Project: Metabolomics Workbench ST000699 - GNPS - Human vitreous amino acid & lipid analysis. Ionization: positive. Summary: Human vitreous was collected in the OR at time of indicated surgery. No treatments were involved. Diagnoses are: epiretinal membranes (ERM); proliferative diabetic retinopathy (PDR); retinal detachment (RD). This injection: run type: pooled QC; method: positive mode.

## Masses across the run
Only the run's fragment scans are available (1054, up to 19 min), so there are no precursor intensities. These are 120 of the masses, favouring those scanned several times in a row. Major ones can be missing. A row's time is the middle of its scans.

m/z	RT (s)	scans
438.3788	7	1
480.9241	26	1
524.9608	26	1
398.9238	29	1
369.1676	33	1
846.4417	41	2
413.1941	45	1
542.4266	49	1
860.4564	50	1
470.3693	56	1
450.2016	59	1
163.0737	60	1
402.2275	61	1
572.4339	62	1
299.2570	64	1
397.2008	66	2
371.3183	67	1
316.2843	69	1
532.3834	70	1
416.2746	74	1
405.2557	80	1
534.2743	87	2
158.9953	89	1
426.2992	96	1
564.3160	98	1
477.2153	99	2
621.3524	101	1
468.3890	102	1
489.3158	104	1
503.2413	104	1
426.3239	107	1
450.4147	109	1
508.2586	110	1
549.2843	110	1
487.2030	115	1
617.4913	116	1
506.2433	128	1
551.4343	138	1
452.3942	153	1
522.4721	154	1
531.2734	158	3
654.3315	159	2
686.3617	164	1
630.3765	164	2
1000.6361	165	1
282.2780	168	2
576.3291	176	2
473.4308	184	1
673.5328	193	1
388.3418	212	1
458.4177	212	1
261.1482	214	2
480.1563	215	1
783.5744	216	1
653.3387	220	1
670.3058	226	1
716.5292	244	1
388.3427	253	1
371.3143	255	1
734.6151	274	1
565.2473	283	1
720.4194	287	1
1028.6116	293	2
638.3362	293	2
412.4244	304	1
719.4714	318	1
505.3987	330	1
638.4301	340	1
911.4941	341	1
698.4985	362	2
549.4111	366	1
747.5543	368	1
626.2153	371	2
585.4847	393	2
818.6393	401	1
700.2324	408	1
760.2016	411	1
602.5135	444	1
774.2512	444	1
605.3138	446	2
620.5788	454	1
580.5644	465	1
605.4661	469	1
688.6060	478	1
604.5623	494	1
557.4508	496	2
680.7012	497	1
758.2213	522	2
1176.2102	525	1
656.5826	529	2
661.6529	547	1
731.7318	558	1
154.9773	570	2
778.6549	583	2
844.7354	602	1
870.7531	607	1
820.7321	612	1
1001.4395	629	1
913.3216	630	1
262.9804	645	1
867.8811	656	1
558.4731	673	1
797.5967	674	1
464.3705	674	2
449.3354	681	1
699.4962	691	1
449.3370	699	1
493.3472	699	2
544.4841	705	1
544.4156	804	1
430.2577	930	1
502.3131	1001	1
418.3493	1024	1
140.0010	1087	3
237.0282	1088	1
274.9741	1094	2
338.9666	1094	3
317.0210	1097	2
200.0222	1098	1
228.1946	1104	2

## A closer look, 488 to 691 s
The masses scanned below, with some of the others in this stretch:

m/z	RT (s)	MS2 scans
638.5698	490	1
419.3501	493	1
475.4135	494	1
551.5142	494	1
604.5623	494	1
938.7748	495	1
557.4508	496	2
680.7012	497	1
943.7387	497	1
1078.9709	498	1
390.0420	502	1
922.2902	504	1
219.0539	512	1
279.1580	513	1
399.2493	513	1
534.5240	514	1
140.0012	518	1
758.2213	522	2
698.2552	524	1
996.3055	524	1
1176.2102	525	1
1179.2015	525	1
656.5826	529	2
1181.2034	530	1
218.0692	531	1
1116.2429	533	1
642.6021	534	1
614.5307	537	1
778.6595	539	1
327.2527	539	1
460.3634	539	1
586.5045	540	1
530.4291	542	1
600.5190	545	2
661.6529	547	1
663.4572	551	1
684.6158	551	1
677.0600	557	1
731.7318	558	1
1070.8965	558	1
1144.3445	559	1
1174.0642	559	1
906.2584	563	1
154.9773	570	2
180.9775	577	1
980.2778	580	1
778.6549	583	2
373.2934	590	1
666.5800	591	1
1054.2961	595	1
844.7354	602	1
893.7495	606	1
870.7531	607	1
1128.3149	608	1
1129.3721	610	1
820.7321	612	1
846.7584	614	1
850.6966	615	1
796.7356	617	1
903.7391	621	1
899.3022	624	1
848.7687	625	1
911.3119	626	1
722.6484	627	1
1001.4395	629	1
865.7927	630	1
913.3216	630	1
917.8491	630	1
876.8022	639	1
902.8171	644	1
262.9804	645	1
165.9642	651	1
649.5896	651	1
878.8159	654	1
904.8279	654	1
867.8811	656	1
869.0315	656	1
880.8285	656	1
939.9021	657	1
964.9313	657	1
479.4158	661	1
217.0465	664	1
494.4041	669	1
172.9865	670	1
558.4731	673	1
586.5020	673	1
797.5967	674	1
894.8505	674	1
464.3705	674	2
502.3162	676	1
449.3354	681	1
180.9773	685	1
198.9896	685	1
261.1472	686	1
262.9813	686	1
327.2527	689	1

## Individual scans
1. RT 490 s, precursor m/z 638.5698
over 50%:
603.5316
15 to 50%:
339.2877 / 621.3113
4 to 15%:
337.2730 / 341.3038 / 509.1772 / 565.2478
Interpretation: Fragments are those of a diacylglycerol. Mass fits DG 36:2, C39H72O5, as [M+NH4]+.
Assigned peaks:
  337.2730: C21H37O3+
  339.2877: C21H39O3+
  341.3038: C21H41O3+
  603.5316: C39H71O4+

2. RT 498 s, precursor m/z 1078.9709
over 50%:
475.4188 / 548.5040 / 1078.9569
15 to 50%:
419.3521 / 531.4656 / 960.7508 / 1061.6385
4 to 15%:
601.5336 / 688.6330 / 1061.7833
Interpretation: Best ion formula, uncertain: C70H128NO6+. Another ion of the same compound would help confirm this.

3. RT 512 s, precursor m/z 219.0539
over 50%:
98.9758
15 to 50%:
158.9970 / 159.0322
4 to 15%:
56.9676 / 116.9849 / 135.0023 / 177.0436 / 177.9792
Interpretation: Likely metal adduct ion.

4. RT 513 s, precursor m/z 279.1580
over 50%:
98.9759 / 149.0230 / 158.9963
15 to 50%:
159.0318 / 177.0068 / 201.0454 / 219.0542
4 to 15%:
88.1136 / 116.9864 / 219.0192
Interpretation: Probably not a sample metabolite as such: calcium adduct ion, CaC10H27N2O4+.

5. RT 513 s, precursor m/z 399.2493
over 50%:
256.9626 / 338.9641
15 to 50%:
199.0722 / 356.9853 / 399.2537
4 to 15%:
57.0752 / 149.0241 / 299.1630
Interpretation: Best ion formula, uncertain: C18H40O7P+. Some main peaks are unassigned, so the spectrum may be mixed.

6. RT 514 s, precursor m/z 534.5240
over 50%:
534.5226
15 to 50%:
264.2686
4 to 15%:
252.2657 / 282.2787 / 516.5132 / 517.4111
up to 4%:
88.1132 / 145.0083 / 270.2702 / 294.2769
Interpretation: The fragments point to ceramide: Cer 18:1;O2/17:0, C35H69NO3, [M+H-H2O]+. Double-bond positions are not determined.
Assigned peaks:
  88.1132: C5H14N+
  264.2686: C18H34N+
  282.2787: C18H36NO+
  516.5132: C35H66NO+
  534.5226: precursor

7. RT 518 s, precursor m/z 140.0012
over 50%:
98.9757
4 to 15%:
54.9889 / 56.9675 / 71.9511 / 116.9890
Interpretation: Likely inorganic or metal-containing ion.

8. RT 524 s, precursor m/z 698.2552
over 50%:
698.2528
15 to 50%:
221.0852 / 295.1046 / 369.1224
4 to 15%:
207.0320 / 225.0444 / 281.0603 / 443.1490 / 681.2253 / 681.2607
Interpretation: Likely siloxane background ion.

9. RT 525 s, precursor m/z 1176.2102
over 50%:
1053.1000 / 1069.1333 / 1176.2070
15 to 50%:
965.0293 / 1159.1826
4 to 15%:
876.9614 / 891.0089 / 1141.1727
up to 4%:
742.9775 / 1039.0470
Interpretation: Precursor loses NH3 to 1159.1826, H2O + NH3 to 1141.1727.

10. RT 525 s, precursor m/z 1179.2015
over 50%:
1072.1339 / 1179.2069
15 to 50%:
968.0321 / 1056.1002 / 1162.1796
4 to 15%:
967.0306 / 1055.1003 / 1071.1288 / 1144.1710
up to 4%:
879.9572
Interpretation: Precursor loses NH3 to 1162.1796, H2O + NH3 to 1144.1710.

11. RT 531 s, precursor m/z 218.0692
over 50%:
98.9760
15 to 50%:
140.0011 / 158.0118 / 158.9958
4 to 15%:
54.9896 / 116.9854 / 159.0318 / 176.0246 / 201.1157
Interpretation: Probably not a sample metabolite as such: calcium adduct ion, CaC7H16NO4+.

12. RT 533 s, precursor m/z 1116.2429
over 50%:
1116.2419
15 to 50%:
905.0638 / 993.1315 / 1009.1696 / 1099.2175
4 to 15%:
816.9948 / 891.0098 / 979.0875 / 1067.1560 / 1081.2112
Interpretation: Precursor loses NH3 to 1099.2175, H2O + NH3 to 1081.2112.

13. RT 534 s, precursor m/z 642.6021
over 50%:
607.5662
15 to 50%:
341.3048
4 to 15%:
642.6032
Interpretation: Best ion formula, uncertain: C39H80NO5+.
Assigned peaks:
  341.3048: C21H41O3+
  607.5662: C39H75O4+
  642.6032: precursor

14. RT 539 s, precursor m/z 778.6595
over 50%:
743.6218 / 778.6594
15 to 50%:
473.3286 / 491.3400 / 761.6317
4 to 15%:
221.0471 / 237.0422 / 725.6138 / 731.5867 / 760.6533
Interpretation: Precursor loses NH3 to 761.6317, H2O + NH3 to 743.6218.

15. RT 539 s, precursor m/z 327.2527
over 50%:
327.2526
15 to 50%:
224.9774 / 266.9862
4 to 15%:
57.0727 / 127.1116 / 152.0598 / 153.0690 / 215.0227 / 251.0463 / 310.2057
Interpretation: Best ion formula, uncertain: C19H35O4+. May be an in-source fragment.

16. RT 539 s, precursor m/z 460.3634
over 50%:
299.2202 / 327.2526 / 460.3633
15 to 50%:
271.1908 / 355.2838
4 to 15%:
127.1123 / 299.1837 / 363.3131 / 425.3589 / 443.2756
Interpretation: Likely formula C25H46O6 ([M+NH4]+, ion C25H50NO6+). Likely class: Glycerolipids.
Assigned peaks:
  127.1123: C8H15O+
  271.1908: C15H27O4+
  299.2202: C17H31O4+
  327.2526: C19H35O4+
  355.2838: C21H39O4+
  460.3633: precursor

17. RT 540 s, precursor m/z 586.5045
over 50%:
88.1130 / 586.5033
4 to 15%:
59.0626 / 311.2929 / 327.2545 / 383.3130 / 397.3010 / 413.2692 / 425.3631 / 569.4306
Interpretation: Best ion formula, uncertain: C34H68NO6+. A better scan would help confirm this.
Assigned peaks:
  311.2929: C20H39O2+
  327.2545: C19H35O4+
  425.3631: C26H49O4+
  586.5033: precursor

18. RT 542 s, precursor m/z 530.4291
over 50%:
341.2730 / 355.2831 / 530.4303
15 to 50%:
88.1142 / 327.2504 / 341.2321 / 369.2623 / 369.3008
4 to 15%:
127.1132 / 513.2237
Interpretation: By mass alone: 127.1132 C8H15O+.

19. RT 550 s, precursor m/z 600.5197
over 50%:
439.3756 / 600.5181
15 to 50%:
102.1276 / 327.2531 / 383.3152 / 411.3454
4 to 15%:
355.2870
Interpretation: The ion is C35H70NO6+. Likely class: Glycerolipids.
Assigned peaks:
  327.2531: C19H35O4+
  355.2870: C21H39O4+
  383.3152: C23H43O4+
  411.3454: C25H47O4+
  439.3756: C27H51O4+
  600.5181: precursor

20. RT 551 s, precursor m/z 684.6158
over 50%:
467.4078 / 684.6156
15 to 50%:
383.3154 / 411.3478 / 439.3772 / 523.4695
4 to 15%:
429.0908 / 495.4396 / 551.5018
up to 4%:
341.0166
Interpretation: Level 3: TG 38:0 | C41H78O6 | [M+NH4]+.
Assigned peaks:
  383.3154: C23H43O4+
  411.3478: C25H47O4+
  439.3772: C27H51O4+
  467.4078: C29H55O4+
  495.4396: C31H59O4+
  523.4695: C33H63O4+
  551.5018: C35H67O4+
  684.6156: precursor

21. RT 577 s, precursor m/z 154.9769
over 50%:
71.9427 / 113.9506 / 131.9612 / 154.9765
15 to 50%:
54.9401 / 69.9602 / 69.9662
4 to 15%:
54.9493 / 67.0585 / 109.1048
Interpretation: Likely inorganic or metal-containing ion.

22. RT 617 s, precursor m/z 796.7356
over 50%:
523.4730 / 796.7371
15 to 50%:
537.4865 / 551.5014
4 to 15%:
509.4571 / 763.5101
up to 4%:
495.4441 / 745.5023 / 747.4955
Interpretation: Lipid: TG 46:0 (C49H94O6, [M+NH4]+).
Assigned peaks:
  495.4441: C31H59O4+
  509.4571: C32H61O4+
  523.4730: C33H63O4+
  537.4865: C34H65O4+
  551.5014: C35H67O4+
  796.7371: precursor

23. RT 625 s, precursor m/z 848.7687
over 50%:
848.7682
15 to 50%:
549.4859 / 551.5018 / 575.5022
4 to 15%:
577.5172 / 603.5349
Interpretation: [M+NH4]+ of TG 50:2, C53H98O6 (rule-based lipid annotation). Only the total of carbons and double bonds is known.
Assigned peaks:
  549.4859: C35H65O4+
  551.5018: C35H67O4+
  575.5022: C37H67O4+
  577.5172: C37H69O4+
  603.5349: C39H71O4+
  848.7682: precursor

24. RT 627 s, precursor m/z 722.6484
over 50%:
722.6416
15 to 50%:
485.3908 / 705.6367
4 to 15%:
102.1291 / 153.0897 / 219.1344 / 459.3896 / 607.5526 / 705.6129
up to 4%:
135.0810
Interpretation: Best ion formula, uncertain: C48H84NO3+. A better scan would help confirm this.

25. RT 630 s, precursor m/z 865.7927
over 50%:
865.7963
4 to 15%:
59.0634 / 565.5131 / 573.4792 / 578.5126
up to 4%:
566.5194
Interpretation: Best ion formula, uncertain: C53H105N2O6+. Another ion of the same compound would help confirm this.

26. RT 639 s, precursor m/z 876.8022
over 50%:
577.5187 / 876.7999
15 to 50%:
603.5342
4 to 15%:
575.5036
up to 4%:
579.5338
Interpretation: Level 3: TG 52:2 | C55H102O6 | [M+NH4]+.
Assigned peaks:
  575.5036: C37H67O4+
  577.5187: C37H69O4+
  579.5338: C37H71O4+
  603.5342: C39H71O4+
  876.7999: precursor

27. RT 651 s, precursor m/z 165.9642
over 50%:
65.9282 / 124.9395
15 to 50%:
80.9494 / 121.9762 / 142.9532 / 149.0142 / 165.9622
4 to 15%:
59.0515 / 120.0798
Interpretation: Likely inorganic or metal-containing ion.

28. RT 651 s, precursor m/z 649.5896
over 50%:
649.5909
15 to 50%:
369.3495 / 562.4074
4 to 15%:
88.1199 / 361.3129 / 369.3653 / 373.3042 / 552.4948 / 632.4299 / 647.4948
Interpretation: Best ion formula, uncertain: C45H77O2+.

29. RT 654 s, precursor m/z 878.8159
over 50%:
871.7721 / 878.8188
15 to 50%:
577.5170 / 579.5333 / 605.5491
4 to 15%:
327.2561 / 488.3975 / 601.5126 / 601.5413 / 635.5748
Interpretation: Lipid: TG 52:1 (C55H104O6, [M+NH4]+).
Assigned peaks:
  488.3975: C27H54NO6+
  577.5170: C37H69O4+
  579.5333: C37H71O4+
  601.5413: C36H73O6+
  605.5491: C39H73O4+
  878.8188: precursor

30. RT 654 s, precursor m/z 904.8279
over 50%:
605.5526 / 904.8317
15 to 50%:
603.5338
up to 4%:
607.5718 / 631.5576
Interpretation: Lipid: TG 54:2 (C57H106O6, [M+NH4]+). Only the total of carbons and double bonds is known.
Assigned peaks:
  603.5338: C39H71O4+
  605.5526: C39H73O4+
  607.5718: C39H75O4+
  904.8317: precursor

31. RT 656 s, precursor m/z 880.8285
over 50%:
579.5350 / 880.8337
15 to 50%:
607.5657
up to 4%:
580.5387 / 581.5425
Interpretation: Lipid: TG 52:0 (C55H106O6, [M+NH4]+).
Assigned peaks:
  579.5350: C37H71O4+
  607.5657: C39H75O4+
  880.8337: precursor

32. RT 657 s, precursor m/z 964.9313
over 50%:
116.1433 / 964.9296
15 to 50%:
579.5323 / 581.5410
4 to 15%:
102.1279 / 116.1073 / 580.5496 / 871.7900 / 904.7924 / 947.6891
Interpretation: Best ion formula, uncertain: C61H122NO6+. A better scan would help confirm this.
Assigned peaks:
  579.5323: C37H71O4+
  964.9296: precursor

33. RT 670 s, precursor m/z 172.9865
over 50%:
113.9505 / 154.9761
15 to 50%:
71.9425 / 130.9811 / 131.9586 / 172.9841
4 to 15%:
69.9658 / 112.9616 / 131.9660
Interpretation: Likely inorganic or metal-containing ion.

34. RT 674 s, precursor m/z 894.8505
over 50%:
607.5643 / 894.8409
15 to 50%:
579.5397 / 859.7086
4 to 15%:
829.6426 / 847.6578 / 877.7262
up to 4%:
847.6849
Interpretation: Lipid: TG 53:0 (C56H108O6, [M+NH4]+).
Assigned peaks:
  579.5397: C37H71O4+
  607.5643: C39H75O4+
  894.8409: precursor

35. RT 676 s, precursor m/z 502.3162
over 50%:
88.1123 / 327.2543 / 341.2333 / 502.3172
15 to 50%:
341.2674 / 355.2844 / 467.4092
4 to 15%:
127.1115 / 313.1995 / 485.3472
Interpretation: Candidate ion formulas, none certain: C29H44NO6+ 0.55. Assuming C29H44NO6+: assigned ions: 355.2844 C21H39O4+, 341.2674 C20H37O4+, 341.2333 C19H33O5+, 327.2543 C19H35O4+, 313.1995 C17H29O5+, 127.1115 C8H15O+, 88.1123 C5H14N+.

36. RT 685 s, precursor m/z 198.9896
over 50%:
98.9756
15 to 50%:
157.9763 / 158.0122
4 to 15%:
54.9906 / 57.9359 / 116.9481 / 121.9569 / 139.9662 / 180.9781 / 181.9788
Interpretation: Likely inorganic or metal-containing ion.

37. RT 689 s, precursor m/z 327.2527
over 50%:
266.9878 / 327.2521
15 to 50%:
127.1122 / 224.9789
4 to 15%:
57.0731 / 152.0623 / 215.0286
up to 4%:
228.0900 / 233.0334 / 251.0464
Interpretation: Best ion formula, uncertain: C19H35O4+. This spectrum alone may not be enough to confirm it.

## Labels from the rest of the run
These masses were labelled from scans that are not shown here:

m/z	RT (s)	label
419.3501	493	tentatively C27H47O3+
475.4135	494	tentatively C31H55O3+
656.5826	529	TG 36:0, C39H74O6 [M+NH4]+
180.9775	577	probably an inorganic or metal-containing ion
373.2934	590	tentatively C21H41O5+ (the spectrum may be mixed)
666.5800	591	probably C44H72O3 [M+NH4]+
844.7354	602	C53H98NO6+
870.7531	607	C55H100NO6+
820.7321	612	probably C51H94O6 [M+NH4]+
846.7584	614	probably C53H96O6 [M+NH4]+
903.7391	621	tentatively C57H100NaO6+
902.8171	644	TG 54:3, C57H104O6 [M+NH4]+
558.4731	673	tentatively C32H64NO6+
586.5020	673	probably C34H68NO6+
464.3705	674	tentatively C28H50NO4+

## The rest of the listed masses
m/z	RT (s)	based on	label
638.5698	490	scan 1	DG 36:2, C39H72O5 [M+NH4]+
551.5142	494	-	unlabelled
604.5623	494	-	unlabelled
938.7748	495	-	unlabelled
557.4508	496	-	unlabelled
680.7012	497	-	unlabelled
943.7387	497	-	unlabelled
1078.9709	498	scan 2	tentatively C70H128NO6+
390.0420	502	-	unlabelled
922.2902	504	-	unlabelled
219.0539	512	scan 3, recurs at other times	probably a metal adduct ion (perhaps background, or a peak's tail)
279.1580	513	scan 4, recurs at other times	probably a calcium adduct ion (perhaps background, or a peak's tail)
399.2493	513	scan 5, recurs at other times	tentatively C18H40O7P+ (the spectrum may be mixed) (perhaps background, or a peak's tail)
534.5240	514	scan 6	Cer 18:1;O2/17:0, C35H69NO3 [M+H-H2O]+
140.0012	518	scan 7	probably an inorganic or metal-containing ion
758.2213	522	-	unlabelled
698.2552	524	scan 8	probably a siloxane background ion
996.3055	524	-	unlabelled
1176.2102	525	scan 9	unlabelled
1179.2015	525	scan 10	unlabelled
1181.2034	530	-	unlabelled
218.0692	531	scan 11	probably a calcium adduct ion
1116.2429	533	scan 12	unlabelled
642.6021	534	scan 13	tentatively C39H80NO5+
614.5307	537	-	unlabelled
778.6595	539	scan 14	unlabelled
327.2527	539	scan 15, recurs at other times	tentatively C19H35O4+ (perhaps background, or a peak's tail)
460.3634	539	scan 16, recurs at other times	probably C25H46O6 [M+NH4]+ (perhaps background, or a peak's tail)
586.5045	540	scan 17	tentatively C34H68NO6+
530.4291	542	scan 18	unlabelled
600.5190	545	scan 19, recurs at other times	C35H70NO6+ (perhaps background, or a peak's tail)
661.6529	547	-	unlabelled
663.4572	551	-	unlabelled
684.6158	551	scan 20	TG 38:0, C41H78O6 [M+NH4]+
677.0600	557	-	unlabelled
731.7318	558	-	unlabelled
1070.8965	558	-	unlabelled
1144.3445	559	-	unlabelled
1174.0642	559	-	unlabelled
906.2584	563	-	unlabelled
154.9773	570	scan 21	probably an inorganic or metal-containing ion
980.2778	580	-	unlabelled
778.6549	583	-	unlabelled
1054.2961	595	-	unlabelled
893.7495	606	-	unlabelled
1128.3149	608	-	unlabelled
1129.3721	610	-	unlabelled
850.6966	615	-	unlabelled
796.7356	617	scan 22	TG 46:0, C49H94O6 [M+NH4]+
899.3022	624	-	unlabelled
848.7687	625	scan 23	TG 50:2, C53H98O6 [M+NH4]+
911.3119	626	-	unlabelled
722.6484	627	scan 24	tentatively C48H84NO3+
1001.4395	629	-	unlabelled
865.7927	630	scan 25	tentatively C53H105N2O6+
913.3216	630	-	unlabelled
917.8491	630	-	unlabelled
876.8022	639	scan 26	TG 52:2, C55H102O6 [M+NH4]+
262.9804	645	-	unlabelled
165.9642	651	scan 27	probably an inorganic or metal-containing ion
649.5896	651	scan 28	tentatively C45H77O2+
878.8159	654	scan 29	TG 52:1, C55H104O6 [M+NH4]+
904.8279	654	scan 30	TG 54:2, C57H106O6 [M+NH4]+
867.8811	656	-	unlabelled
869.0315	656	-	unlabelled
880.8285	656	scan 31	TG 52:0, C55H106O6 [M+NH4]+
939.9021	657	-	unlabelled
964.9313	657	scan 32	tentatively C61H122NO6+
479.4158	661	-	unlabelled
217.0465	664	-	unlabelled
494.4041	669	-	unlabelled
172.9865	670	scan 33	probably an inorganic or metal-containing ion
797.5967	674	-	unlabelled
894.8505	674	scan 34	TG 53:0, C56H108O6 [M+NH4]+
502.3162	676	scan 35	unlabelled
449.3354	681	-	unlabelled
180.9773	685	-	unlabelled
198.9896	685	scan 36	probably an inorganic or metal-containing ion
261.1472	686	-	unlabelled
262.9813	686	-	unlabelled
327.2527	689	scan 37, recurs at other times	tentatively C19H35O4+ (perhaps background, or a peak's tail)